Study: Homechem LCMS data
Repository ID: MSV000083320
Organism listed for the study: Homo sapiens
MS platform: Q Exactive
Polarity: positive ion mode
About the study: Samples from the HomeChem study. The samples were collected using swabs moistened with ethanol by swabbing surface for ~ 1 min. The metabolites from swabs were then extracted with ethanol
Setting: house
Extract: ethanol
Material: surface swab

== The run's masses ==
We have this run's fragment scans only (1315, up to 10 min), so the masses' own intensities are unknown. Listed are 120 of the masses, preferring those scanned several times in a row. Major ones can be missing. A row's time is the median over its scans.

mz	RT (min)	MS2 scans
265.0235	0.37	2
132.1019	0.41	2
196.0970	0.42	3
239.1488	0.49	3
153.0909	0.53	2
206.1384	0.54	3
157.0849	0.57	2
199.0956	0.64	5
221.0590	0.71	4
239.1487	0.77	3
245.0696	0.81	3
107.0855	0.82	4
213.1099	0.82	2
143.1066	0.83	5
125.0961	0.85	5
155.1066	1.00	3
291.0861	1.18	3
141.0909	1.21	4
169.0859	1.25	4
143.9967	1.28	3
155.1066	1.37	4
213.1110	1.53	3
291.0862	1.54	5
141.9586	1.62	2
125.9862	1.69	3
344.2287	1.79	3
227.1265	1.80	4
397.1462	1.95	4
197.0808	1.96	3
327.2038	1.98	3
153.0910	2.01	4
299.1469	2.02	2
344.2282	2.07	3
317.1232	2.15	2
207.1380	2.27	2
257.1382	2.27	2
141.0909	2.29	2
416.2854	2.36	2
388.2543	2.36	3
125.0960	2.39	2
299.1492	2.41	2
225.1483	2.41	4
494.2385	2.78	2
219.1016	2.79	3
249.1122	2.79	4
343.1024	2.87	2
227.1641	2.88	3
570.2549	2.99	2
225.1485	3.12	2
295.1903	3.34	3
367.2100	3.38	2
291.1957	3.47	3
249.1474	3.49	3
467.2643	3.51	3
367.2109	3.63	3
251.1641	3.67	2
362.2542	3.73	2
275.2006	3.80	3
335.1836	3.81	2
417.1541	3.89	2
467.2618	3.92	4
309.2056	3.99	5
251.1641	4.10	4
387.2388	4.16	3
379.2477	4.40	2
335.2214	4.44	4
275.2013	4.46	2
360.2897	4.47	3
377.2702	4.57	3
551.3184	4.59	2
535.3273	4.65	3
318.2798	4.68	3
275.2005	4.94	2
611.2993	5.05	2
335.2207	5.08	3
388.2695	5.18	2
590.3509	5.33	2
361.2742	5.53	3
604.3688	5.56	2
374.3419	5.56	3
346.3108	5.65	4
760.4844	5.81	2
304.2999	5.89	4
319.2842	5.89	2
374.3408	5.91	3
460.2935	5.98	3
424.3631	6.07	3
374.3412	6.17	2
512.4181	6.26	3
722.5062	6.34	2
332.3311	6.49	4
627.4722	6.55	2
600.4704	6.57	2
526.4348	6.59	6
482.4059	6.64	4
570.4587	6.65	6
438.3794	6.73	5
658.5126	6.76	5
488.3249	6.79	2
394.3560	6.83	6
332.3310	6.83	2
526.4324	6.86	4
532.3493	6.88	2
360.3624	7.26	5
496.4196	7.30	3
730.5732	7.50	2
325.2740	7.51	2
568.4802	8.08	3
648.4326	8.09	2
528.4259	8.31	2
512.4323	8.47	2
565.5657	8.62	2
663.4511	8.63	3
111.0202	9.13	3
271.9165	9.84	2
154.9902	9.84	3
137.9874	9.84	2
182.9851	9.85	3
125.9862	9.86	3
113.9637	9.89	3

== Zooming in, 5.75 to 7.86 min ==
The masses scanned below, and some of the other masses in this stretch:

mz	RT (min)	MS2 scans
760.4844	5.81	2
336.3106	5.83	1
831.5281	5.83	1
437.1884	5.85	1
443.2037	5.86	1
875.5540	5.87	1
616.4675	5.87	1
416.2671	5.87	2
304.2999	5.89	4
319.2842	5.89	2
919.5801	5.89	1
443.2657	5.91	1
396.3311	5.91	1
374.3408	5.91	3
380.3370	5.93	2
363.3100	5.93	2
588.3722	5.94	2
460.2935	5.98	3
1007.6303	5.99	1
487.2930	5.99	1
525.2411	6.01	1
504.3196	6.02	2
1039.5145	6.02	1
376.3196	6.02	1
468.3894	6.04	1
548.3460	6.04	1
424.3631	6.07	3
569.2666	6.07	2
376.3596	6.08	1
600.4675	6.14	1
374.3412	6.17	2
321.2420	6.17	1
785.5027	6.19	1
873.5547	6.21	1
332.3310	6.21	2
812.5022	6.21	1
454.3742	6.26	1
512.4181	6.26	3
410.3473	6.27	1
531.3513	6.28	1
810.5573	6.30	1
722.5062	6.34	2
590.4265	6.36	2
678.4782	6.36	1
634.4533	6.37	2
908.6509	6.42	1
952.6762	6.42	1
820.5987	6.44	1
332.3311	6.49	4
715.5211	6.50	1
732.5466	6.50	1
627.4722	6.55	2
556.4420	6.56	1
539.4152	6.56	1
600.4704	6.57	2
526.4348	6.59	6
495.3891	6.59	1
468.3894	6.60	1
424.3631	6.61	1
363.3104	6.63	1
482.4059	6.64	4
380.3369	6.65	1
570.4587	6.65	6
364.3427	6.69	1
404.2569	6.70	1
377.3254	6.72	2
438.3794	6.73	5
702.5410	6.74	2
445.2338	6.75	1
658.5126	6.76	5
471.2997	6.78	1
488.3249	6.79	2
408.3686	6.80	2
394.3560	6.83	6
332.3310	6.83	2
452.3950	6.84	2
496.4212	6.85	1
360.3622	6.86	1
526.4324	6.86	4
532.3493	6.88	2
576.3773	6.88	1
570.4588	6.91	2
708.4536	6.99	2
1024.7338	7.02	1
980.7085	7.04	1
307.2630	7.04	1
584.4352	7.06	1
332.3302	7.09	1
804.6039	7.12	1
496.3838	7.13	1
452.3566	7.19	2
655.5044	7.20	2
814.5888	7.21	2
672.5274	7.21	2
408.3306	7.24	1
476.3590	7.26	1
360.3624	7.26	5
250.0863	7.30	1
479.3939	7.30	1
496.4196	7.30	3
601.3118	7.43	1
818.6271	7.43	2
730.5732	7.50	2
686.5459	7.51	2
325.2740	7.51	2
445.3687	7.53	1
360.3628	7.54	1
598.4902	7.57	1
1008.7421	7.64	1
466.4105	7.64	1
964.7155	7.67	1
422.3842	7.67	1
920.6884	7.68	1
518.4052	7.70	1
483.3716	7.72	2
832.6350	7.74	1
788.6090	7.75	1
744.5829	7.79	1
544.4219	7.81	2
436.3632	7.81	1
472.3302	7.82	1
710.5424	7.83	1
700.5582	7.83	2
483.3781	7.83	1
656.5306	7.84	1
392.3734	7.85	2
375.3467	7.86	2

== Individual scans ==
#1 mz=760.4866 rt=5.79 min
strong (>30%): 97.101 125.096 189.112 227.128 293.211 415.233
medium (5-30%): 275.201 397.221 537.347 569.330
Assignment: Likely formula C39H66O13 ([M+NH4]+, ion C39H70NO13+).
Annotated peaks:
- 415.233: C21H35O8+
- 397.221: C21H33O7+
- 293.211: C18H29O3+
- 275.201: C18H27O2+
- 227.128: C12H19O4+
- 189.112: C9H17O4+
- 125.096: C8H13O+
- 97.101: C7H13+

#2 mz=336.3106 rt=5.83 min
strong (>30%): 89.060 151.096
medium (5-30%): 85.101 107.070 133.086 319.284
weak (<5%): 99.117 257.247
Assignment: Likely Triethylene Glycol Monododecyl Ether, CCCCCCCCCCCCOCCOCCOCCO or a close isomer (C18H38O4, [M+NH4]+). Class: Organooxygen compounds.
Annotated peaks:
- 319.284: C18H39O4+ (NH3 lost)
- 151.096: C6H15O4+ (C12H27N lost)
- 107.070: C4H11O3+
- 85.101: C6H13+

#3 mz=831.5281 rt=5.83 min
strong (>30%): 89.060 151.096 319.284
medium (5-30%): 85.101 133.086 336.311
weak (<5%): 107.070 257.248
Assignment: Fragments with one fitting formula: 151.096 C6H15O4+, 133.086 C6H13O3+, 89.060 C4H9O2+, 85.101 C6H13+.

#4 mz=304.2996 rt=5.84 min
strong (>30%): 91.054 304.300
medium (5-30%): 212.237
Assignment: [M]+ of C21H38N: Benzododecinium, CCCCCCCCCCCC[N+](C)(C)Cc1ccccc1, or an isomer much like it. Class: Benzene and substituted derivatives.
Annotated peaks:
- 304.300: C21H38N+ (precursor)
- 212.237: C14H30N+ (C7H8 lost)
- 91.054: C7H7+

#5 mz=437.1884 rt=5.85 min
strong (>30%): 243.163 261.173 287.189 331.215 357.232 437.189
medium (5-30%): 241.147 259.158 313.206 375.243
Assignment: Losses from the precursor: SO3 to 357.232.

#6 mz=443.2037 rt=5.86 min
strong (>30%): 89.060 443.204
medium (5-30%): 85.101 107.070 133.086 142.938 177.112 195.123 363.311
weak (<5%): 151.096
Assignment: Candidate ion formulas, none certain: C18H36O10P+ 0.62; C23H32NaO7+ 0.18; C20H36KO8+ 0.08. The first would be C18H35O10P as [M+H]+. If C18H36O10P+: assigned ions: 195.123 C8H19O5+, 177.112 C8H17O4+, 151.096 C6H15O4+, 133.086 C6H13O3+, 107.070 C4H11O3+, 89.060 C4H9O2+, 85.101 C6H13+.

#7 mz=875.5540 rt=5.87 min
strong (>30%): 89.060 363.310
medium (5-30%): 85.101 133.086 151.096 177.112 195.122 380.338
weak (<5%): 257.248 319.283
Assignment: Fragments with one fitting formula: 151.096 C6H15O4+, 133.086 C6H13O3+, 89.060 C4H9O2+, 85.101 C6H13+.

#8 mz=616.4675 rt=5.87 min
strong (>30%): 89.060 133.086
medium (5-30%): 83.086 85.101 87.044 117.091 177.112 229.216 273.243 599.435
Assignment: Fragments with one fitting formula: 133.086 C6H13O3+, 117.091 C6H13O2+, 89.060 C4H9O2+, 87.044 C4H7O2+, 85.101 C6H13+, 83.086 C6H11+.

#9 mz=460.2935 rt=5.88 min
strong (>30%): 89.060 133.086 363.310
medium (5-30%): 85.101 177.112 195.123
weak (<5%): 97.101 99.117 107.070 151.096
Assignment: Likely CCCCCCCCCCCCOCCOCCOCCOCCOS(=O)(=O)O or a close isomer (C20H42O8S, [M+NH4]+). Class: Organic sulfuric acids and derivatives.
Annotated peaks:
- 363.310: C20H43O5+ (H3NO3S lost)
- 195.123: C8H19O5+
- 177.112: C8H17O4+
- 151.096: C6H15O4+
- 133.086: C6H13O3+
- 107.070: C4H11O3+
- 89.060: C4H9O2+
- 85.101: C6H13+

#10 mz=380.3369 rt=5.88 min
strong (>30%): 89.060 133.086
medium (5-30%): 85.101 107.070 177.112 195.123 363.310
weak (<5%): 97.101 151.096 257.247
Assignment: Likely 3,6,9,12-Tetraoxatetracosan-1-ol, CCCCCCCCCCCCOCCOCCOCCOCCO or a close isomer (C20H42O5, [M+NH4]+). Class: Organooxygen compounds.
Annotated peaks:
- 363.310: C20H43O5+ (NH3 lost)
- 195.123: C8H19O5+ (C12H27N lost)
- 151.096: C6H15O4+
- 107.070: C4H11O3+
- 85.101: C6H13+

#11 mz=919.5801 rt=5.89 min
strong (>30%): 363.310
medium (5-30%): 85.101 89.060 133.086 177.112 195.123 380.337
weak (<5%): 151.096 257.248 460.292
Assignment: Fragments with one fitting formula: 133.086 C6H13O3+, 89.060 C4H9O2+, 85.101 C6H13+.

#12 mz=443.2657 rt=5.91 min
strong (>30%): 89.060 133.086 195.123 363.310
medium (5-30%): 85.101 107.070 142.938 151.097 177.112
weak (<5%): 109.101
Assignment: Comes out with scan 9, and the two masses fit one molecule, C20H42O8S, as [M+NH4]+ there and [M+H]+ here. Likely CCCCCCCCCCCCOCCOCCOCCOCCOS(=O)(=O)O or a close isomer (C20H42O8S, [M+H]+).
Annotated peaks:
- 363.310: C20H43O5+ (SO3 lost)
- 195.123: C8H19O5+
- 177.112: C8H17O4+
- 151.097: C6H15O4+
- 133.086: C6H13O3+
- 109.101: C8H13+
- 107.070: C4H11O3+
- 89.060: C4H9O2+
- 85.101: C6H13+

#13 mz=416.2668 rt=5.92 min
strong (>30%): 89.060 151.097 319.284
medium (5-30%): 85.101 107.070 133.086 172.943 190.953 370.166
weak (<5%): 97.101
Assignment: Tentatively 2-[2-(2-dodecoxyethoxy)ethoxy]ethyl hydrogen sulfate, CCCCCCCCCCCCOCCOCCOCCOS(=O)(=O)O or a related isomer (C18H38O7S, [M+NH4]+). Class: Organic sulfuric acids and derivatives.
Annotated peaks:
- 319.284: C18H39O4+ (H3NO3S lost)
- 151.097: C6H15O4+
- 133.086: C6H13O3+
- 107.070: C4H11O3+
- 89.060: C4H9O2+
- 85.101: C6H13+

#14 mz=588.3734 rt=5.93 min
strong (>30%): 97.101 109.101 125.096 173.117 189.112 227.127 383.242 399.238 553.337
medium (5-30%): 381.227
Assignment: Ion formula probably C30H54NO10+.
Annotated peaks:
- 553.337: C30H49O9+ (H2O + NH3 lost)
- 399.238: C21H35O7+ (C9H19NO3 lost)
- 383.242: C21H35O6+
- 381.227: C21H33O6+
- 227.127: C12H19O4+
- 189.112: C9H17O4+
- 173.117: C9H17O3+
- 125.096: C8H13O+
- 109.101: C8H13+
- 97.101: C7H13+

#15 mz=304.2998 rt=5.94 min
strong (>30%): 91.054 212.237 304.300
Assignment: [M]+ of C21H38N: Benzododecinium, CCCCCCCCCCCC[N+](C)(C)Cc1ccccc1, or an isomer much like it.
Annotated peaks:
- 304.300: C21H38N+ (precursor)
- 212.237: C14H30N+ (C7H8 lost)
- 91.054: C7H7+

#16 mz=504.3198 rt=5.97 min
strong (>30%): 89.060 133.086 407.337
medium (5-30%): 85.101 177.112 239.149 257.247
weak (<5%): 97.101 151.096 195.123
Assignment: Likely C12-alkyl-5-ethoxy-sulfate, CCCCCCCCCCCCOCCOCCOCCOCCOCCOS(=O)(=O)O or a close isomer (C22H46O9S, [M+NH4]+). Class: Organic sulfuric acids and derivatives.
Annotated peaks:
- 407.337: C22H47O6+ (H3NO3S lost)
- 257.247: C16H33O2+
- 239.149: C10H23O6+
- 177.112: C8H17O4+
- 151.096: C6H15O4+
- 133.086: C6H13O3+
- 89.060: C4H9O2+
- 85.101: C6H13+

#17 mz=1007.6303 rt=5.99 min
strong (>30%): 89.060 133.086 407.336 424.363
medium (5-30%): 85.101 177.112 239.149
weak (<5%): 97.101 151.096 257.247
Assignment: Fragments with one fitting formula: 133.086 C6H13O3+, 89.060 C4H9O2+, 85.101 C6H13+.

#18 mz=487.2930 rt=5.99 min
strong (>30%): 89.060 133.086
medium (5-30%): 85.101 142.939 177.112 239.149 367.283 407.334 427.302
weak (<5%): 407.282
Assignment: Appears at about the same time as scan 16, and together they fit one molecule, C22H46O9S, as [M+NH4]+ there and [M+H]+ here. Tentatively C12-alkyl-5-ethoxy-sulfate, CCCCCCCCCCCCOCCOCCOCCOCCOCCOS(=O)(=O)O or a related isomer (C22H46O9S, [M+H]+). Class: Organic sulfuric acids and derivatives.
Annotated peaks:
- 407.282: C21H43O5S+ (CH4O4 lost)
- 239.149: C10H23O6+
- 177.112: C8H17O4+
- 133.086: C6H13O3+
- 89.060: C4H9O2+
- 85.101: C6H13+

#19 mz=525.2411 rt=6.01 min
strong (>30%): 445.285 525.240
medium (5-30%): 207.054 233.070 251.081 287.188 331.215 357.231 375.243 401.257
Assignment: Losses from the precursor: SO3 to 445.285.

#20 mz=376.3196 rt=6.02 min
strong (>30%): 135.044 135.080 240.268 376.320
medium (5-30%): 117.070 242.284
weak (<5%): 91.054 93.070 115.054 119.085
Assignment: Fragments with one fitting formula: 135.080 C9H11O+, 119.085 C9H11+, 117.070 C9H9+.

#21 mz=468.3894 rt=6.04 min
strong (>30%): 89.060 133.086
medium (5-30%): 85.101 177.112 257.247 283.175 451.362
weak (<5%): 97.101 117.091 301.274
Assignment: Likely formula C24H50O7 ([M+NH4]+, ion C24H54NO7+). Class: Organooxygen compounds.
Annotated peaks:
- 451.362: C24H51O7+ (NH3 lost)
- 283.175: C12H27O7+ (C12H27N lost)
- 257.247: C16H33O2+
- 85.101: C6H13+
Possible structures for C24H50O7 [M+NH4]+ (probability):
- 0.38 Hexaethylene glycol monododecyl ether, CCCCCCCCCCCCOCCOCCOCCOCCOCCOCCO
- 0.05 CCCCCCCCCCC(C)OCCOCCOCCOCCOCCOCCO (in silico)
- 0.57 other

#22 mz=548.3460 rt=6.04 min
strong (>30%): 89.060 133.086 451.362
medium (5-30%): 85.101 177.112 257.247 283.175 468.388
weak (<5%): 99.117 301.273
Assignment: Tentatively CCCCCCCCCCCCOCCOCCOCCOCCOCCOCCOS(=O)(=O)O or a related isomer (C24H50O10S, [M+NH4]+). Class: Organic sulfuric acids and derivatives.
Annotated peaks:
- 451.362: C24H51O7+ (H3NO3S lost)
- 301.273: C18H37O3+
- 283.175: C12H27O7+
- 257.247: C16H33O2+
- 177.112: C8H17O4+
- 133.086: C6H13O3+
- 89.060: C4H9O2+
- 85.101: C6H13+

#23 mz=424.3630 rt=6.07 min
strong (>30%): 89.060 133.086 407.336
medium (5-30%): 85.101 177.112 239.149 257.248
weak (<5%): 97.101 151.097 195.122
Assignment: Likely Laureth-5, CCCCCCCCCCCCOCCOCCOCCOCCOCCO or a close isomer (C22H46O6, [M+NH4]+). Class: Organooxygen compounds.
Annotated peaks:
- 407.336: C22H47O6+ (NH3 lost)
- 239.149: C10H23O6+ (C12H27N lost)
- 85.101: C6H13+

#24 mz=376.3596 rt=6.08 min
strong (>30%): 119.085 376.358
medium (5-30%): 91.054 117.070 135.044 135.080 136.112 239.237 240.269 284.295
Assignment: Fragments with one fitting formula: 136.112 C9H14N+, 135.080 C9H11O+, 119.085 C9H11+, 117.070 C9H9+, 91.054 C7H7+.

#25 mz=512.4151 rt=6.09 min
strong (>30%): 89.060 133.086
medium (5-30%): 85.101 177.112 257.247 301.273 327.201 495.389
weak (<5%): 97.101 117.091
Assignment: Likely Dodecylheptaglycol, CCCCCCCCCCCCOCCOCCOCCOCCOCCOCCOCCO or a close isomer (C26H54O8, [M+NH4]+). Class: Organooxygen compounds.
Annotated peaks:
- 495.389: C26H55O8+ (NH3 lost)
- 327.201: C14H31O8+ (C12H27N lost)
- 257.247: C16H33O2+
- 177.112: C8H17O4+
- 133.086: C6H13O3+
- 117.091: C6H13O2+
- 97.101: C7H13+
- 89.060: C4H9O2+
- 85.101: C6H13+

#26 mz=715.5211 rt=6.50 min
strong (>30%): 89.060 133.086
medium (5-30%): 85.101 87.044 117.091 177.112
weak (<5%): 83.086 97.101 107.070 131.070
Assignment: Ion formula C36H75O13+; adduct and structure open. Class: Organooxygen compounds.
Annotated peaks:
- 177.112: C8H17O4+
- 133.086: C6H13O3+
- 117.091: C6H13O2+
- 89.060: C4H9O2+
- 87.044: C4H7O2+
- 85.101: C6H13+

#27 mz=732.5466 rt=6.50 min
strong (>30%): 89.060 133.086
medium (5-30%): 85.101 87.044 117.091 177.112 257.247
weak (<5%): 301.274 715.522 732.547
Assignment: Tentatively CCCCCCCCCCCCOCCOCCOCCOCCOCCOCCOCCOCCOCCOCCOCCOCCO or a related isomer (C36H74O13, [M+NH4]+). Class: Organooxygen compounds.
Annotated peaks:
- 732.547: C36H78NO13+ (precursor)
- 257.247: C16H33O2+
- 177.112: C8H17O4+
- 133.086: C6H13O3+
- 117.091: C6H13O2+
- 89.060: C4H9O2+
- 87.044: C4H7O2+
- 85.101: C6H13+

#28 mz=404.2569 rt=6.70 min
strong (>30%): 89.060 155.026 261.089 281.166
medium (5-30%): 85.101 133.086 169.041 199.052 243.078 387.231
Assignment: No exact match. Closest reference: MG 18:3 ([M+NH4]+ 370.2952), shifted by +33.9610 (+Cl -H). That gives C21H35ClO4 ([M+NH4]+). The formula is firmer than the structure.
Annotated peaks:
- 261.089: C12H18ClO4+ (C9H21N lost)
- 199.052: C10H12ClO2+
- 155.026: C8H8ClO+
- 85.101: C6H13+

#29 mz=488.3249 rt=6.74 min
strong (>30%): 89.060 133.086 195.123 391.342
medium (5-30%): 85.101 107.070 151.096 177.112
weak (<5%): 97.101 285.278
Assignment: Likely CCCCCCCCCCCCCCOCCOCCOCCOCCOS(=O)(=O)O or a close isomer (C22H46O8S, [M+NH4]+). Class: Organic sulfuric acids and derivatives.
Annotated peaks:
- 391.342: C22H47O5+ (H3NO3S lost)
- 195.123: C8H19O5+
- 177.112: C8H17O4+
- 151.096: C6H15O4+
- 133.086: C6H13O3+
- 107.070: C4H11O3+
- 89.060: C4H9O2+
- 85.101: C6H13+

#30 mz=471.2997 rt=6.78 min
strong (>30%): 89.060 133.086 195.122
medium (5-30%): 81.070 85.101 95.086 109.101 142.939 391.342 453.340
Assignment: Comes out with scan 29, and together they fit one molecule, C22H46O8S, as [M+NH4]+ there and [M+H]+ here. So this ion is probably C22H47O8S+.
Annotated peaks:
- 391.342: C22H47O5+ (SO3 lost)
- 195.122: C8H19O5+
- 133.086: C6H13O3+
- 109.101: C8H13+
- 95.086: C7H11+
- 89.060: C4H9O2+
- 85.101: C6H13+
- 81.070: C6H9+
Possible structures for C22H46O8S [M+H]+ (probability):
- 0.53 CCCCCCCCCCCCCCOCCOCCOCCOCCOS(=O)(=O)O
- 0.47 other

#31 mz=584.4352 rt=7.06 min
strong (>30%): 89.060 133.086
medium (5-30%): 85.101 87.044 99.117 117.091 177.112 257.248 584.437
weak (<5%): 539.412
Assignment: Likely formula C29H58O10 ([M+NH4]+, ion C29H62NO10+).
Annotated peaks:
- 584.437: C29H62NO10+ (precursor)
- 257.248: C16H33O2+
- 177.112: C8H17O4+
- 133.086: C6H13O3+
- 117.091: C6H13O2+
- 99.117: C7H15+
- 89.060: C4H9O2+
- 87.044: C4H7O2+
- 85.101: C6H13+
Possible structures for C29H58O10 [M+NH4]+ (probability):
- 0.12 CCCCCCCCCCCCOCCOCCOCCOCCOCCOCCOCCOCCOC=O (in silico)
- 0.03 CCCCCCCCCCCCOCCOCCOCCOCCOCCOCCOCCOCCC(=O)O
- 0.85 other

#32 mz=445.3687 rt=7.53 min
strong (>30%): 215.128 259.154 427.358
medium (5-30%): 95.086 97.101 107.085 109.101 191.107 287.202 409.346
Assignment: Ion formula probably C29H49O3+. This scan alone may not settle the call.
Annotated peaks:
- 427.358: C29H47O2+ (H2O lost)
- 409.346: C29H45O+ (2 H2O lost)
- 191.107: C12H15O2+
- 109.101: C8H13+
- 107.085: C8H11+
- 97.101: C7H13+
- 95.086: C7H11+

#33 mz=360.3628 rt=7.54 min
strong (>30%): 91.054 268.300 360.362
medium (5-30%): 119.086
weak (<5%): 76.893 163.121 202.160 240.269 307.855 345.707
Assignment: Tentatively (4-ethylphenyl)methyl-dimethyl-tetradecylazanium, CCCCCCCCCCCCCC[N+](C)(C)Cc1ccc(CC)cc1 or a related isomer (C25H46N, [M]+).
Annotated peaks:
- 360.362: C25H46N+ (precursor)
- 268.300: C18H38N+ (C7H8 lost)
- 240.269: C16H34N+ (C9H12 lost)
- 119.086: C9H11+
- 91.054: C7H7+
Possible structures for C25H46N [M]+ (probability):
- 0.48 (4-ethylphenyl)methyl-dimethyl-tetradecylazanium, CCCCCCCCCCCCCC[N+](C)(C)Cc1ccc(CC)cc1
- 0.13 Cetalkonium, CCCCCCCCCCCCCCCC[N+](C)(C)Cc1ccccc1
- 0.39 other

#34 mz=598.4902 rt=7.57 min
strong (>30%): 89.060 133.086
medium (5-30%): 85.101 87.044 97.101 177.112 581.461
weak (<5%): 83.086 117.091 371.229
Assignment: Tentatively CCCCCCCCCCCCCCCOCCOCCOCCOCCOCCOCCOCCOCCO or a related isomer (C31H64O9, [M+NH4]+). Class: Organooxygen compounds.
Annotated peaks:
- 581.461: C31H65O9+ (NH3 lost)
- 371.229: C16H35O9+
- 97.101: C7H13+
- 87.044: C4H7O2+
- 85.101: C6H13+
- 83.086: C6H11+

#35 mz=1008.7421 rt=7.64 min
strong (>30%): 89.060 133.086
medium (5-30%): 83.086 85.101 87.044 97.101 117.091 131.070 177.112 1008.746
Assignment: Tentatively CCCCCCCCCCCCCCCCOCCOCCOCCOCCOCCOCCOCCOCCOCCOCCOCCOCCOCCOCCOCCOCCOCCO or a related isomer (C50H102O18, [M+NH4]+).
Annotated peaks:
- 1008.746: C50H106NO18+ (precursor)
- 177.112: C8H17O4+
- 133.086: C6H13O3+
- 131.070: C6H11O3+
- 117.091: C6H13O2+
- 97.101: C7H13+
- 89.060: C4H9O2+
- 87.044: C4H7O2+
- 85.101: C6H13+
- 83.086: C6H11+
Possible structures for C50H102O18 [M+NH4]+ (probability):
- 0.33 CCCCCCCCCCCCCCCCOCCOCCOCCOCCOCCOCCOCCOCCOCCOCCOCCOCCOCCOCCOCCOCCOCCO
- 0.67 other

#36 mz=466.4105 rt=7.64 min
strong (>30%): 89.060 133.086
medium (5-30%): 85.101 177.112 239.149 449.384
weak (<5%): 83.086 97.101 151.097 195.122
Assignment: Tentatively CCCCCCCCCCCCCCCOCCOCCOCCOCCOCCO or a related isomer (C25H52O6, [M+NH4]+). Class: Organooxygen compounds.
Annotated peaks:
- 449.384: C25H53O6+ (NH3 lost)
- 239.149: C10H23O6+
- 97.101: C7H13+
- 85.101: C6H13+

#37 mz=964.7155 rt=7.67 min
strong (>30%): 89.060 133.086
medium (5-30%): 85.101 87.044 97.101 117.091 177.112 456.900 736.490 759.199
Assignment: Tentatively CCCCCCCCCCCCCCCCOCCOCCOCCOCCOCCOCCOCCOCCOCCOCCOCCOCCOCCOCCOCCOCCO or a related isomer (C48H98O17, [M+NH4]+). Class: Organooxygen compounds.
Annotated peaks:
- 177.112: C8H17O4+
- 133.086: C6H13O3+
- 117.091: C6H13O2+
- 97.101: C7H13+
- 89.060: C4H9O2+
- 87.044: C4H7O2+
- 85.101: C6H13+

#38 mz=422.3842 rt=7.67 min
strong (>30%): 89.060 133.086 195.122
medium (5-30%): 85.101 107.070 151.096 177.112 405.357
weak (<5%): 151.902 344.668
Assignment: Tentatively 2-[2-[2-(2-pentadecoxyethoxy)ethoxy]ethoxy]ethanol, CCCCCCCCCCCCCCCOCCOCCOCCOCCO or a related isomer (C23H48O5, [M+NH4]+). Class: Organooxygen compounds.
Annotated peaks:
- 405.357: C23H49O5+ (NH3 lost)
- 195.122: C8H19O5+
- 151.096: C6H15O4+
- 107.070: C4H11O3+
- 85.101: C6H13+

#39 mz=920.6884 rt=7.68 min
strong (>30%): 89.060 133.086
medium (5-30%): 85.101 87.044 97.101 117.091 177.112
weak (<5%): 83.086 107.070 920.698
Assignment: Tentatively CCCCCCCCCCCCCCCCOCCOCCOCCOCCOCCOCCOCCOCCOCCOCCOCCOCCOCCOCCOCCO or a related isomer (C46H94O16, [M+NH4]+). Class: Organooxygen compounds.
Annotated peaks:
- 920.698: C46H98NO16+ (precursor)
- 177.112: C8H17O4+
- 133.086: C6H13O3+
- 117.091: C6H13O2+
- 97.101: C7H13+
- 89.060: C4H9O2+
- 87.044: C4H7O2+
- 85.101: C6H13+
Possible structures for C46H94O16 [M+NH4]+ (probability):
- 0.37 CCCCCCCCCCCCCCCCOCCOCCOCCOCCOCCOCCOCCOCCOCCOCCOCCOCCOCCOCCOCCO
- 0.63 other

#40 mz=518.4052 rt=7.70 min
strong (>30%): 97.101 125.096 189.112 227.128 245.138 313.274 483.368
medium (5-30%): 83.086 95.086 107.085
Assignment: Ion formula probably C28H56NO7+.
Annotated peaks:
- 483.368: C28H51O6+ (H2O + NH3 lost)
- 313.274: C19H37O3+
- 245.138: C12H21O5+
- 227.128: C12H19O4+
- 189.112: C9H17O4+
- 125.096: C8H13O+
- 107.085: C8H11+
- 97.101: C7H13+
- 95.086: C7H11+
- 83.086: C6H11+

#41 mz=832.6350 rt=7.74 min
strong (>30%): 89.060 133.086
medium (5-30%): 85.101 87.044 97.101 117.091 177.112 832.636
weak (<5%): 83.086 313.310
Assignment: Tentatively CCCCCCCCCCCCCCCCOCCOCCOCCOCCOCCOCCOCCOCCOCCOCCOCCOCCOCCO or a related isomer (C42H86O14, [M+NH4]+).
Annotated peaks:
- 832.636: C42H90NO14+ (precursor)
- 177.112: C8H17O4+
- 133.086: C6H13O3+
- 117.091: C6H13O2+
- 97.101: C7H13+
- 89.060: C4H9O2+
- 87.044: C4H7O2+
- 85.101: C6H13+
- 83.086: C6H11+

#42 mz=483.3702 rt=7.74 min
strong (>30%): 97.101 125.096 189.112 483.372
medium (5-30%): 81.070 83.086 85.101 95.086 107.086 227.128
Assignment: Fragments with one fitting formula: 125.096 C8H13O+, 107.086 C8H11+, 97.101 C7H13+, 95.086 C7H11+, 85.101 C6H13+, 83.086 C6H11+, 81.070 C6H9+.

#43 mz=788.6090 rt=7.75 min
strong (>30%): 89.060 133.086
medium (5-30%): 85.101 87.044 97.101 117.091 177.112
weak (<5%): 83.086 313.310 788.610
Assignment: Tentatively CCCCCCCCCCCCCCCCOCCOCCOCCOCCOCCOCCOCCOCCOCCOCCOCCOCCO or a related isomer (C40H82O13, [M+NH4]+). Class: Organooxygen compounds.
Annotated peaks:
- 788.610: C40H86NO13+ (precursor)
- 313.310: C20H41O2+
- 177.112: C8H17O4+
- 133.086: C6H13O3+
- 117.091: C6H13O2+
- 97.101: C7H13+
- 89.060: C4H9O2+
- 87.044: C4H7O2+
- 85.101: C6H13+
- 83.086: C6H11+
Possible structures for C40H82O13 [M+NH4]+ (probability):
- 0.38 CCCCCCCCCCCCCCCCOCCOCCOCCOCCOCCOCCOCCOCCOCCOCCOCCOCCO
- 0.05 CCCCCCCCC(CCCCCC)COCCOCCOCCOCCOCCOCCOCCOCCOCCOCCOCCOCCO
- 0.04 CCCCCCCCCCCCC(CC)COCCOCCOCCOCCOCCOCCOCCOCCOCCOCCOCCOCCO
- 0.53 other

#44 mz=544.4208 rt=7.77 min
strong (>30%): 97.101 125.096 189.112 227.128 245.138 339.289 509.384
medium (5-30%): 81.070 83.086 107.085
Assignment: Ion formula probably C30H58NO7+.
Annotated peaks:
- 509.384: C30H53O6+ (H2O + NH3 lost)
- 339.289: C21H39O3+
- 245.138: C12H21O5+
- 227.128: C12H19O4+
- 189.112: C9H17O4+
- 125.096: C8H13O+
- 107.085: C8H11+
- 97.101: C7H13+
- 83.086: C6H11+
- 81.070: C6H9+

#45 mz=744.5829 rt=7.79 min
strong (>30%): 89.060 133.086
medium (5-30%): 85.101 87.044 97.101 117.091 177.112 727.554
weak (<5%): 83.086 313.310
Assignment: Tentatively CCCCCCCCCCCCCCCCOCCOCCOCCOCCOCCOCCOCCOCCOCCOCCOCCO or a related isomer (C38H78O12, [M+NH4]+). Class: Organooxygen compounds.
Annotated peaks:
- 727.554: C38H79O12+ (NH3 lost)
- 313.310: C20H41O2+
- 177.112: C8H17O4+
- 133.086: C6H13O3+
- 117.091: C6H13O2+
- 97.101: C7H13+
- 89.060: C4H9O2+
- 87.044: C4H7O2+
- 85.101: C6H13+
- 83.086: C6H11+

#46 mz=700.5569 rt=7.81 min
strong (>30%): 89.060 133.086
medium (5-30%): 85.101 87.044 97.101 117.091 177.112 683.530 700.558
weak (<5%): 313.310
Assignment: Tentatively CCCCCCCCCCCCCCCCOCCOCCOCCOCCOCCOCCOCCOCCOCCOCCO or a related isomer (C36H74O11, [M+NH4]+). Class: Organooxygen compounds.
Annotated peaks:
- 700.558: C36H78NO11+ (precursor)
- 683.530: C36H75O11+ (NH3 lost)
- 313.310: C20H41O2+
- 177.112: C8H17O4+
- 133.086: C6H13O3+
- 117.091: C6H13O2+
- 97.101: C7H13+
- 89.060: C4H9O2+
- 87.044: C4H7O2+
- 85.101: C6H13+

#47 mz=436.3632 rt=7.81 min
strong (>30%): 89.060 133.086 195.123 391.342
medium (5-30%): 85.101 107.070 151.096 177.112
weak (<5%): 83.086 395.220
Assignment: Likely formula C23H46O6 ([M+NH4]+, ion C23H50NO6+). Class: Carboxylic acids and derivatives.
Annotated peaks:
- 391.342: C22H47O5+ (CH3NO lost)
- 195.123: C8H19O5+
- 151.096: C6H15O4+
- 107.070: C4H11O3+
- 85.101: C6H13+
Possible structures for C23H46O6 [M+NH4]+ (probability):
- 0.14 CCCCCCCCCCCCCCOCCOCCOCCOCCOC=O (in silico)
- 0.86 other

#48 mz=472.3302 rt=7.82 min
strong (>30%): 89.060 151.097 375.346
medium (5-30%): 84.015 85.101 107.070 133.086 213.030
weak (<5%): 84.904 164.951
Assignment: Tentatively 2-[2-(2-hexadecoxyethoxy)ethoxy]ethyl hydrogen sulfate, CCCCCCCCCCCCCCCCOCCOCCOCCOS(=O)(=O)O or a related isomer (C22H46O7S, [M+NH4]+). Class: Organic sulfuric acids and derivatives.
Annotated peaks:
- 375.346: C22H47O4+ (H3NO3S lost)
- 151.097: C6H15O4+
- 133.086: C6H13O3+
- 107.070: C4H11O3+
- 89.060: C4H9O2+
- 85.101: C6H13+

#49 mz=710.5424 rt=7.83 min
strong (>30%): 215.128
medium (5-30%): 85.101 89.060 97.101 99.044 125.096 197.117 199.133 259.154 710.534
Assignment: Fragments with one fitting formula: 125.096 C8H13O+, 99.044 C5H7O2+, 97.101 C7H13+, 89.060 C4H9O2+, 85.101 C6H13+.

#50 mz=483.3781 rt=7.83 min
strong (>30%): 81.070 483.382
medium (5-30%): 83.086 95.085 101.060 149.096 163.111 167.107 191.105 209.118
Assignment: Fragments with one fitting formula: 149.096 C10H13O+, 101.060 C5H9O2+, 95.085 C7H11+, 83.086 C6H11+, 81.070 C6H9+. Candidate ion formulas, none certain: C27H51N2O5+ 0.27.

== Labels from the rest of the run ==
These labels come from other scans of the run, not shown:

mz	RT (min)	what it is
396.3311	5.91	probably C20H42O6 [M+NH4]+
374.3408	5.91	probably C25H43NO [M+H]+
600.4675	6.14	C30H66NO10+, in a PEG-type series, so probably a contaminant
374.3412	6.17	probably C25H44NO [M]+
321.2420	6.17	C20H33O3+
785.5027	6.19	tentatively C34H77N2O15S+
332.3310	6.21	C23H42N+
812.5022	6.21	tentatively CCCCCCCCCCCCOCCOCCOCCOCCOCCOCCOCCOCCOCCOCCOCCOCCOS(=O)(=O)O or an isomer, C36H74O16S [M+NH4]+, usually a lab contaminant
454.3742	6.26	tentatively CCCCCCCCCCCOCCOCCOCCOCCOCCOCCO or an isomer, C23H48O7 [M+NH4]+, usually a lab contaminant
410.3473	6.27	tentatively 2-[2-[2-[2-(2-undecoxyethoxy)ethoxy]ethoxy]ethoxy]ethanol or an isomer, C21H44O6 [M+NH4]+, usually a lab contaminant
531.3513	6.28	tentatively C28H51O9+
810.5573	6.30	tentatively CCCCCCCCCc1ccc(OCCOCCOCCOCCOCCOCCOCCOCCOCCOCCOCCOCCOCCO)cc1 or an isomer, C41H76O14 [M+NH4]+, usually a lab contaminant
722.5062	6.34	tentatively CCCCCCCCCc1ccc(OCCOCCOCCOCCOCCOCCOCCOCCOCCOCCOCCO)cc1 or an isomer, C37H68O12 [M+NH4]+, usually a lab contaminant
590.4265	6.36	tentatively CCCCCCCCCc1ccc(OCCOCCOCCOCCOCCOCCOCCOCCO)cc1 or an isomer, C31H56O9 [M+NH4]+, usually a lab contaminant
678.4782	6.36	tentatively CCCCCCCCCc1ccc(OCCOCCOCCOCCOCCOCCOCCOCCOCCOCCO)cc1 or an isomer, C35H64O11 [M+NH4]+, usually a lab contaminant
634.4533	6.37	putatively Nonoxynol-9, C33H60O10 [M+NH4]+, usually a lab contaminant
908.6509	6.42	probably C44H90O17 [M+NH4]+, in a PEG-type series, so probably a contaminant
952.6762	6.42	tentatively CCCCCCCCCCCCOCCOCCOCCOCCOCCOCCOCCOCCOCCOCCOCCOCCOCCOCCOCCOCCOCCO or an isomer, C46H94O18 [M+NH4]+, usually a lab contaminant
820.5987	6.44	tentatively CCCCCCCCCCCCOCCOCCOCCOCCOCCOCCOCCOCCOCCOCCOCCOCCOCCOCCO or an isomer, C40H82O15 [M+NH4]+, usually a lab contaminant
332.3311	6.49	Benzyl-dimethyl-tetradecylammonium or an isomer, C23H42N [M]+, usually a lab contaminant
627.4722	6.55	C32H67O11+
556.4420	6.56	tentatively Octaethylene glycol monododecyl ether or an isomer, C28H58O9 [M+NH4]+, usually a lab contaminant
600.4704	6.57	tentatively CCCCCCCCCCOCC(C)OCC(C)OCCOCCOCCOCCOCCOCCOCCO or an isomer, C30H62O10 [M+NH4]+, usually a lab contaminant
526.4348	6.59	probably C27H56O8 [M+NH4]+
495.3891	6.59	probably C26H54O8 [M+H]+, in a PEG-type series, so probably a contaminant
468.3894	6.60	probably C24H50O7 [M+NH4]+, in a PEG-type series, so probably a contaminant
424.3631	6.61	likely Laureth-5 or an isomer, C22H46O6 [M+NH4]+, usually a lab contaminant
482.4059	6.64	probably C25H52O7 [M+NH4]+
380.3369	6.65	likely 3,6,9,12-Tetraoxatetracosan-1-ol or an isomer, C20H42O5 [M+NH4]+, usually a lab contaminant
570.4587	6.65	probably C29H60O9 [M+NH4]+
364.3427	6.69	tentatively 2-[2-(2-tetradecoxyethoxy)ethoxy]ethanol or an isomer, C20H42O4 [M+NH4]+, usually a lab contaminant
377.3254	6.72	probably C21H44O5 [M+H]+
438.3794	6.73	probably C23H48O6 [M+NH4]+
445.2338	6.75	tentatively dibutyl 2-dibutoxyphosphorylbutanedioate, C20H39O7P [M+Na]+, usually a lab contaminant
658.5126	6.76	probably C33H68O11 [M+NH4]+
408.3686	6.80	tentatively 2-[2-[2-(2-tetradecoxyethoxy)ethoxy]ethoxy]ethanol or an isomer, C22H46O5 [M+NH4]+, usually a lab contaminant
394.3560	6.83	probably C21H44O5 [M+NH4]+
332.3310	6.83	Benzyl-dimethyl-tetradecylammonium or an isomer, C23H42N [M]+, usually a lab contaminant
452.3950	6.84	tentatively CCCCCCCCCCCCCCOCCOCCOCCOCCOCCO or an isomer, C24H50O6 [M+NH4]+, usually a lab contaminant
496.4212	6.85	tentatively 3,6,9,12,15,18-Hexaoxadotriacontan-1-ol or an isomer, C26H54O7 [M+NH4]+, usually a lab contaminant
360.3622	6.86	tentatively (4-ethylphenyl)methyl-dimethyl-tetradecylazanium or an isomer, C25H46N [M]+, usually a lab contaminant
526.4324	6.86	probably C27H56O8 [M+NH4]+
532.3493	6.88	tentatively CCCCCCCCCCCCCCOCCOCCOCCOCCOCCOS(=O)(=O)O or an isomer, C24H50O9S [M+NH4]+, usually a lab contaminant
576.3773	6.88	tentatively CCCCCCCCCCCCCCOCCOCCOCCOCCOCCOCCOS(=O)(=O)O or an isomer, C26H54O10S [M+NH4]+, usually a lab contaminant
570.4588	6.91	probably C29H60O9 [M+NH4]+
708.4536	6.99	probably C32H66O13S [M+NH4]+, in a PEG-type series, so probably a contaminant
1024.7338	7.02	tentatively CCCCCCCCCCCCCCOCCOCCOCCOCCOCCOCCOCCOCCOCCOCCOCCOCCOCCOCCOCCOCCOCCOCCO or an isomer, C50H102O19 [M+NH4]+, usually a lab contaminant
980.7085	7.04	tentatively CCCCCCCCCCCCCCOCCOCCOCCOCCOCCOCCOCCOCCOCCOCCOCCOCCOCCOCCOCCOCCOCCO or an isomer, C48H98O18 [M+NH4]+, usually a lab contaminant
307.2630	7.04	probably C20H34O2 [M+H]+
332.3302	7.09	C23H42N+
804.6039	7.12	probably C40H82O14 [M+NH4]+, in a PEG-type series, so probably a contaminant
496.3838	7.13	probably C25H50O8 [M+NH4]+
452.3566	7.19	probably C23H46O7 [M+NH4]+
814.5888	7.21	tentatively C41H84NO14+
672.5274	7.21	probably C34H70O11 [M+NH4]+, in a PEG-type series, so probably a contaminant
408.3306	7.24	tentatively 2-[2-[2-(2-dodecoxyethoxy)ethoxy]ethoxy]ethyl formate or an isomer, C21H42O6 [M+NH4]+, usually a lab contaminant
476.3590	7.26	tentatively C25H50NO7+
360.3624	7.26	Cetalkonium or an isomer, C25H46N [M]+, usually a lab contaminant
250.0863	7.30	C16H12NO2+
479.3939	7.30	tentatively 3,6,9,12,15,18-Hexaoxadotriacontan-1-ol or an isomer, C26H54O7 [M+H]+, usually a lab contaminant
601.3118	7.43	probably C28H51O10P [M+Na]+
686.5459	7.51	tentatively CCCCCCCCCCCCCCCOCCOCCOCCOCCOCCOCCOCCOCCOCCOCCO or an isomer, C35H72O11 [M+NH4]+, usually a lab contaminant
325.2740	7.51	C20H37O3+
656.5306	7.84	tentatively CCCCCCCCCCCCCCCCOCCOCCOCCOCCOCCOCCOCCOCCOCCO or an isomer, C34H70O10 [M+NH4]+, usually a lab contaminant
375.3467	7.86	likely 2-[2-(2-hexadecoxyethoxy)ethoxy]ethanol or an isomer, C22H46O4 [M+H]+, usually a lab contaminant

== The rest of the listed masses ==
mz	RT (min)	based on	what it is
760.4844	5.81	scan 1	probably C39H66O13 [M+NH4]+
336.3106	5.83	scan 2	likely Triethylene Glycol Monododecyl Ether or an isomer, C18H38O4 [M+NH4]+, usually a lab contaminant
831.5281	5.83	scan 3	unassigned
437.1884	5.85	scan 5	unassigned
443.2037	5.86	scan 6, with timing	probably [M+2Na-H]+ of the molecule that gives 416.2671 (C18H38O7S), usually a lab contaminant
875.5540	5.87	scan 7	unassigned
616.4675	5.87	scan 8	unassigned
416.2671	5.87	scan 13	tentatively 2-[2-(2-dodecoxyethoxy)ethoxy]ethyl hydrogen sulfate or an isomer, C18H38O7S [M+NH4]+, usually a lab contaminant
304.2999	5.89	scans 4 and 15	Benzododecinium or an isomer, C21H38N [M]+, usually a lab contaminant
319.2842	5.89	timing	probably [M+H]+ of the molecule that gives 336.3106 (likely Triethylene Glycol Monododecyl Ether or an isomer), usually a lab contaminant
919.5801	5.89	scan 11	unassigned
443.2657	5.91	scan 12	likely CCCCCCCCCCCCOCCOCCOCCOCCOS(=O)(=O)O or an isomer, C20H42O8S [M+H]+, usually a lab contaminant
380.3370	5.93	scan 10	likely 3,6,9,12-Tetraoxatetracosan-1-ol or an isomer, C20H42O5 [M+NH4]+, usually a lab contaminant
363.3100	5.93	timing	probably [M+H]+ of the molecule that gives 380.3370 (likely 3,6,9,12-Tetraoxatetracosan-1-ol or an isomer), usually a lab contaminant
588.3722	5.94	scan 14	tentatively C30H54NO10+
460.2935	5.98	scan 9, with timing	probably [M+NH4]+ of the molecule that gives 443.2657 (likely CCCCCCCCCCCCOCCOCCOCCOCCOS(=O)(=O)O or an isomer), usually a lab contaminant
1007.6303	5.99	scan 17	unassigned
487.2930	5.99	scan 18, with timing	probably [M+H]+ of the molecule that gives 504.3196 (likely C12-alkyl-5-ethoxy-sulfate or an isomer), usually a lab contaminant
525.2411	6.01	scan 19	unassigned
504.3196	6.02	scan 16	likely C12-alkyl-5-ethoxy-sulfate or an isomer, C22H46O9S [M+NH4]+, usually a lab contaminant
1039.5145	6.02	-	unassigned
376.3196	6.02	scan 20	unassigned
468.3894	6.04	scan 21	probably C24H50O7 [M+NH4]+, in a PEG-type series, so probably a contaminant
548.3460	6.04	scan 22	tentatively CCCCCCCCCCCCOCCOCCOCCOCCOCCOCCOS(=O)(=O)O or an isomer, C24H50O10S [M+NH4]+, usually a lab contaminant
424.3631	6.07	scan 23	likely Laureth-5 or an isomer, C22H46O6 [M+NH4]+, usually a lab contaminant
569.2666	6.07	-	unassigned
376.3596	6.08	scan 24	unassigned
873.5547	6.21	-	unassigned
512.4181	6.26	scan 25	likely Dodecylheptaglycol or an isomer, C26H54O8 [M+NH4]+, usually a lab contaminant
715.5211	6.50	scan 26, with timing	probably [M+H]+ of the molecule that gives 732.5466 (C36H74O13), usually a lab contaminant
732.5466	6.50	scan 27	tentatively CCCCCCCCCCCCOCCOCCOCCOCCOCCOCCOCCOCCOCCOCCOCCOCCO or an isomer, C36H74O13 [M+NH4]+, usually a lab contaminant
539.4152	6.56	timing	probably [M+H]+ of the molecule that gives 556.4420 (tentatively Octaethylene glycol monododecyl ether or an isomer), usually a lab contaminant
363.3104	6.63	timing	probably [M+H]+ of the molecule that gives 380.3369 (likely 3,6,9,12-Tetraoxatetracosan-1-ol or an isomer), usually a lab contaminant
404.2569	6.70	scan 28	probably C21H35ClO4 [M+NH4]+
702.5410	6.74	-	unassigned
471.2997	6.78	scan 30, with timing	probably [M+H]+ of the molecule that gives 488.3249 (likely CCCCCCCCCCCCCCOCCOCCOCCOCCOS(=O)(=O)O or an isomer), usually a lab contaminant
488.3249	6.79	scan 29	likely CCCCCCCCCCCCCCOCCOCCOCCOCCOS(=O)(=O)O or an isomer, C22H46O8S [M+NH4]+, usually a lab contaminant
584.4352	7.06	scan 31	probably C29H58O10 [M+NH4]+
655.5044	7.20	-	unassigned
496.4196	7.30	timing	probably [M+NH4]+ of the molecule that gives 479.3939 (tentatively 3,6,9,12,15,18-Hexaoxadotriacontan-1-ol or an isomer), usually a lab contaminant
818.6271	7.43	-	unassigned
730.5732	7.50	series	probably a PEG-type polymer or detergent, one of a series with steps of C2H4O
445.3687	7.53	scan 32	tentatively C29H49O3+
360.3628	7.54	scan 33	tentatively (4-ethylphenyl)methyl-dimethyl-tetradecylazanium or an isomer, C25H46N [M]+, usually a lab contaminant
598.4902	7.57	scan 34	tentatively CCCCCCCCCCCCCCCOCCOCCOCCOCCOCCOCCOCCOCCO or an isomer, C31H64O9 [M+NH4]+, usually a lab contaminant
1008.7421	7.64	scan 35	tentatively CCCCCCCCCCCCCCCCOCCOCCOCCOCCOCCOCCOCCOCCOCCOCCOCCOCCOCCOCCOCCOCCOCCO or an isomer, C50H102O18 [M+NH4]+, usually a lab contaminant
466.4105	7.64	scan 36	tentatively CCCCCCCCCCCCCCCOCCOCCOCCOCCOCCO or an isomer, C25H52O6 [M+NH4]+, usually a lab contaminant
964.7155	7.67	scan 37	tentatively CCCCCCCCCCCCCCCCOCCOCCOCCOCCOCCOCCOCCOCCOCCOCCOCCOCCOCCOCCOCCOCCO or an isomer, C48H98O17 [M+NH4]+, usually a lab contaminant
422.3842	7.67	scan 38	tentatively 2-[2-[2-(2-pentadecoxyethoxy)ethoxy]ethoxy]ethanol or an isomer, C23H48O5 [M+NH4]+, usually a lab contaminant
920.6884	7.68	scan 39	tentatively CCCCCCCCCCCCCCCCOCCOCCOCCOCCOCCOCCOCCOCCOCCOCCOCCOCCOCCOCCOCCO or an isomer, C46H94O16 [M+NH4]+, usually a lab contaminant
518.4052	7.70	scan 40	tentatively C28H56NO7+
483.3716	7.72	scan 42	unassigned
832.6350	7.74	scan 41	tentatively CCCCCCCCCCCCCCCCOCCOCCOCCOCCOCCOCCOCCOCCOCCOCCOCCOCCOCCO or an isomer, C42H86O14 [M+NH4]+, usually a lab contaminant
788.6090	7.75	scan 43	tentatively CCCCCCCCCCCCCCCCOCCOCCOCCOCCOCCOCCOCCOCCOCCOCCOCCOCCO or an isomer, C40H82O13 [M+NH4]+, usually a lab contaminant
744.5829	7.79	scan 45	tentatively CCCCCCCCCCCCCCCCOCCOCCOCCOCCOCCOCCOCCOCCOCCOCCOCCO or an isomer, C38H78O12 [M+NH4]+, usually a lab contaminant
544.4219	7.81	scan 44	tentatively C30H58NO7+
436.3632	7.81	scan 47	probably C23H46O6 [M+NH4]+
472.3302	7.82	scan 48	tentatively 2-[2-(2-hexadecoxyethoxy)ethoxy]ethyl hydrogen sulfate or an isomer, C22H46O7S [M+NH4]+, usually a lab contaminant
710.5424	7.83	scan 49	unassigned
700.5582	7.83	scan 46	tentatively CCCCCCCCCCCCCCCCOCCOCCOCCOCCOCCOCCOCCOCCOCCOCCO or an isomer, C36H74O11 [M+NH4]+, usually a lab contaminant
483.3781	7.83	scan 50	unassigned
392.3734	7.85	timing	probably [M+NH4]+ of the molecule that gives 375.3467 (likely 2-[2-(2-hexadecoxyethoxy)ethoxy]ethanol or an isomer), usually a lab contaminant

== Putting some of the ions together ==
- At 5.83 min, 2 masses probably come from one molecule, likely Triethylene Glycol Monododecyl Ether or an isomer (C18H38O4), usually a lab contaminant: 336.3106 [M+NH4]+ and 319.2842 [M+H]+.
- At 5.87 min, 2 masses probably come from one molecule, tentatively 2-[2-(2-dodecoxyethoxy)ethoxy]ethyl hydrogen sulfate or an isomer (C18H38O7S), usually a lab contaminant: 416.2671 [M+NH4]+ and 443.2037 [M+2Na-H]+.
- At 5.91 min, 2 masses probably come from one molecule, likely CCCCCCCCCCCCOCCOCCOCCOCCOS(=O)(=O)O or an isomer (C20H42O8S), usually a lab contaminant: 443.2657 [M+H]+ and 460.2935 [M+NH4]+.
- At 5.93 min, 2 masses probably come from one molecule, likely 3,6,9,12-Tetraoxatetracosan-1-ol or an isomer (C20H42O5), usually a lab contaminant: 380.3370 [M+NH4]+ and 363.3100 [M+H]+.
- At 6.02 min, 2 masses probably come from one molecule, likely C12-alkyl-5-ethoxy-sulfate or an isomer (C22H46O9S), usually a lab contaminant: 504.3196 [M+NH4]+ and 487.2930 [M+H]+.
- At 6.50 min, 2 masses probably come from one molecule, tentatively CCCCCCCCCCCCOCCOCCOCCOCCOCCOCCOCCOCCOCCOCCOCCOCCO or an isomer (C36H74O13), usually a lab contaminant: 732.5466 [M+NH4]+ and 715.5211 [M+H]+.
- At 6.56 min, 2 masses probably come from one molecule, tentatively Octaethylene glycol monododecyl ether or an isomer (C28H58O9), usually a lab contaminant: 556.4420 [M+NH4]+ and 539.4152 [M+H]+.
- At 6.65 min, 2 masses probably come from one molecule, likely 3,6,9,12-Tetraoxatetracosan-1-ol or an isomer (C20H42O5), usually a lab contaminant: 380.3369 [M+NH4]+ and 363.3104 [M+H]+.
- At 6.79 min, 2 masses probably come from one molecule, likely CCCCCCCCCCCCCCOCCOCCOCCOCCOS(=O)(=O)O or an isomer (C22H46O8S), usually a lab contaminant: 488.3249 [M+NH4]+ and 471.2997 [M+H]+.
- At 7.30 min, 2 masses probably come from one molecule, tentatively 3,6,9,12,15,18-Hexaoxadotriacontan-1-ol or an isomer (C26H54O7), usually a lab contaminant: 479.3939 [M+H]+ and 496.4196 [M+NH4]+.
- At 7.86 min, 2 masses probably come from one molecule, likely 2-[2-(2-hexadecoxyethoxy)ethoxy]ethanol or an isomer (C22H46O4), usually a lab contaminant: 375.3467 [M+H]+ and 392.3734 [M+NH4]+.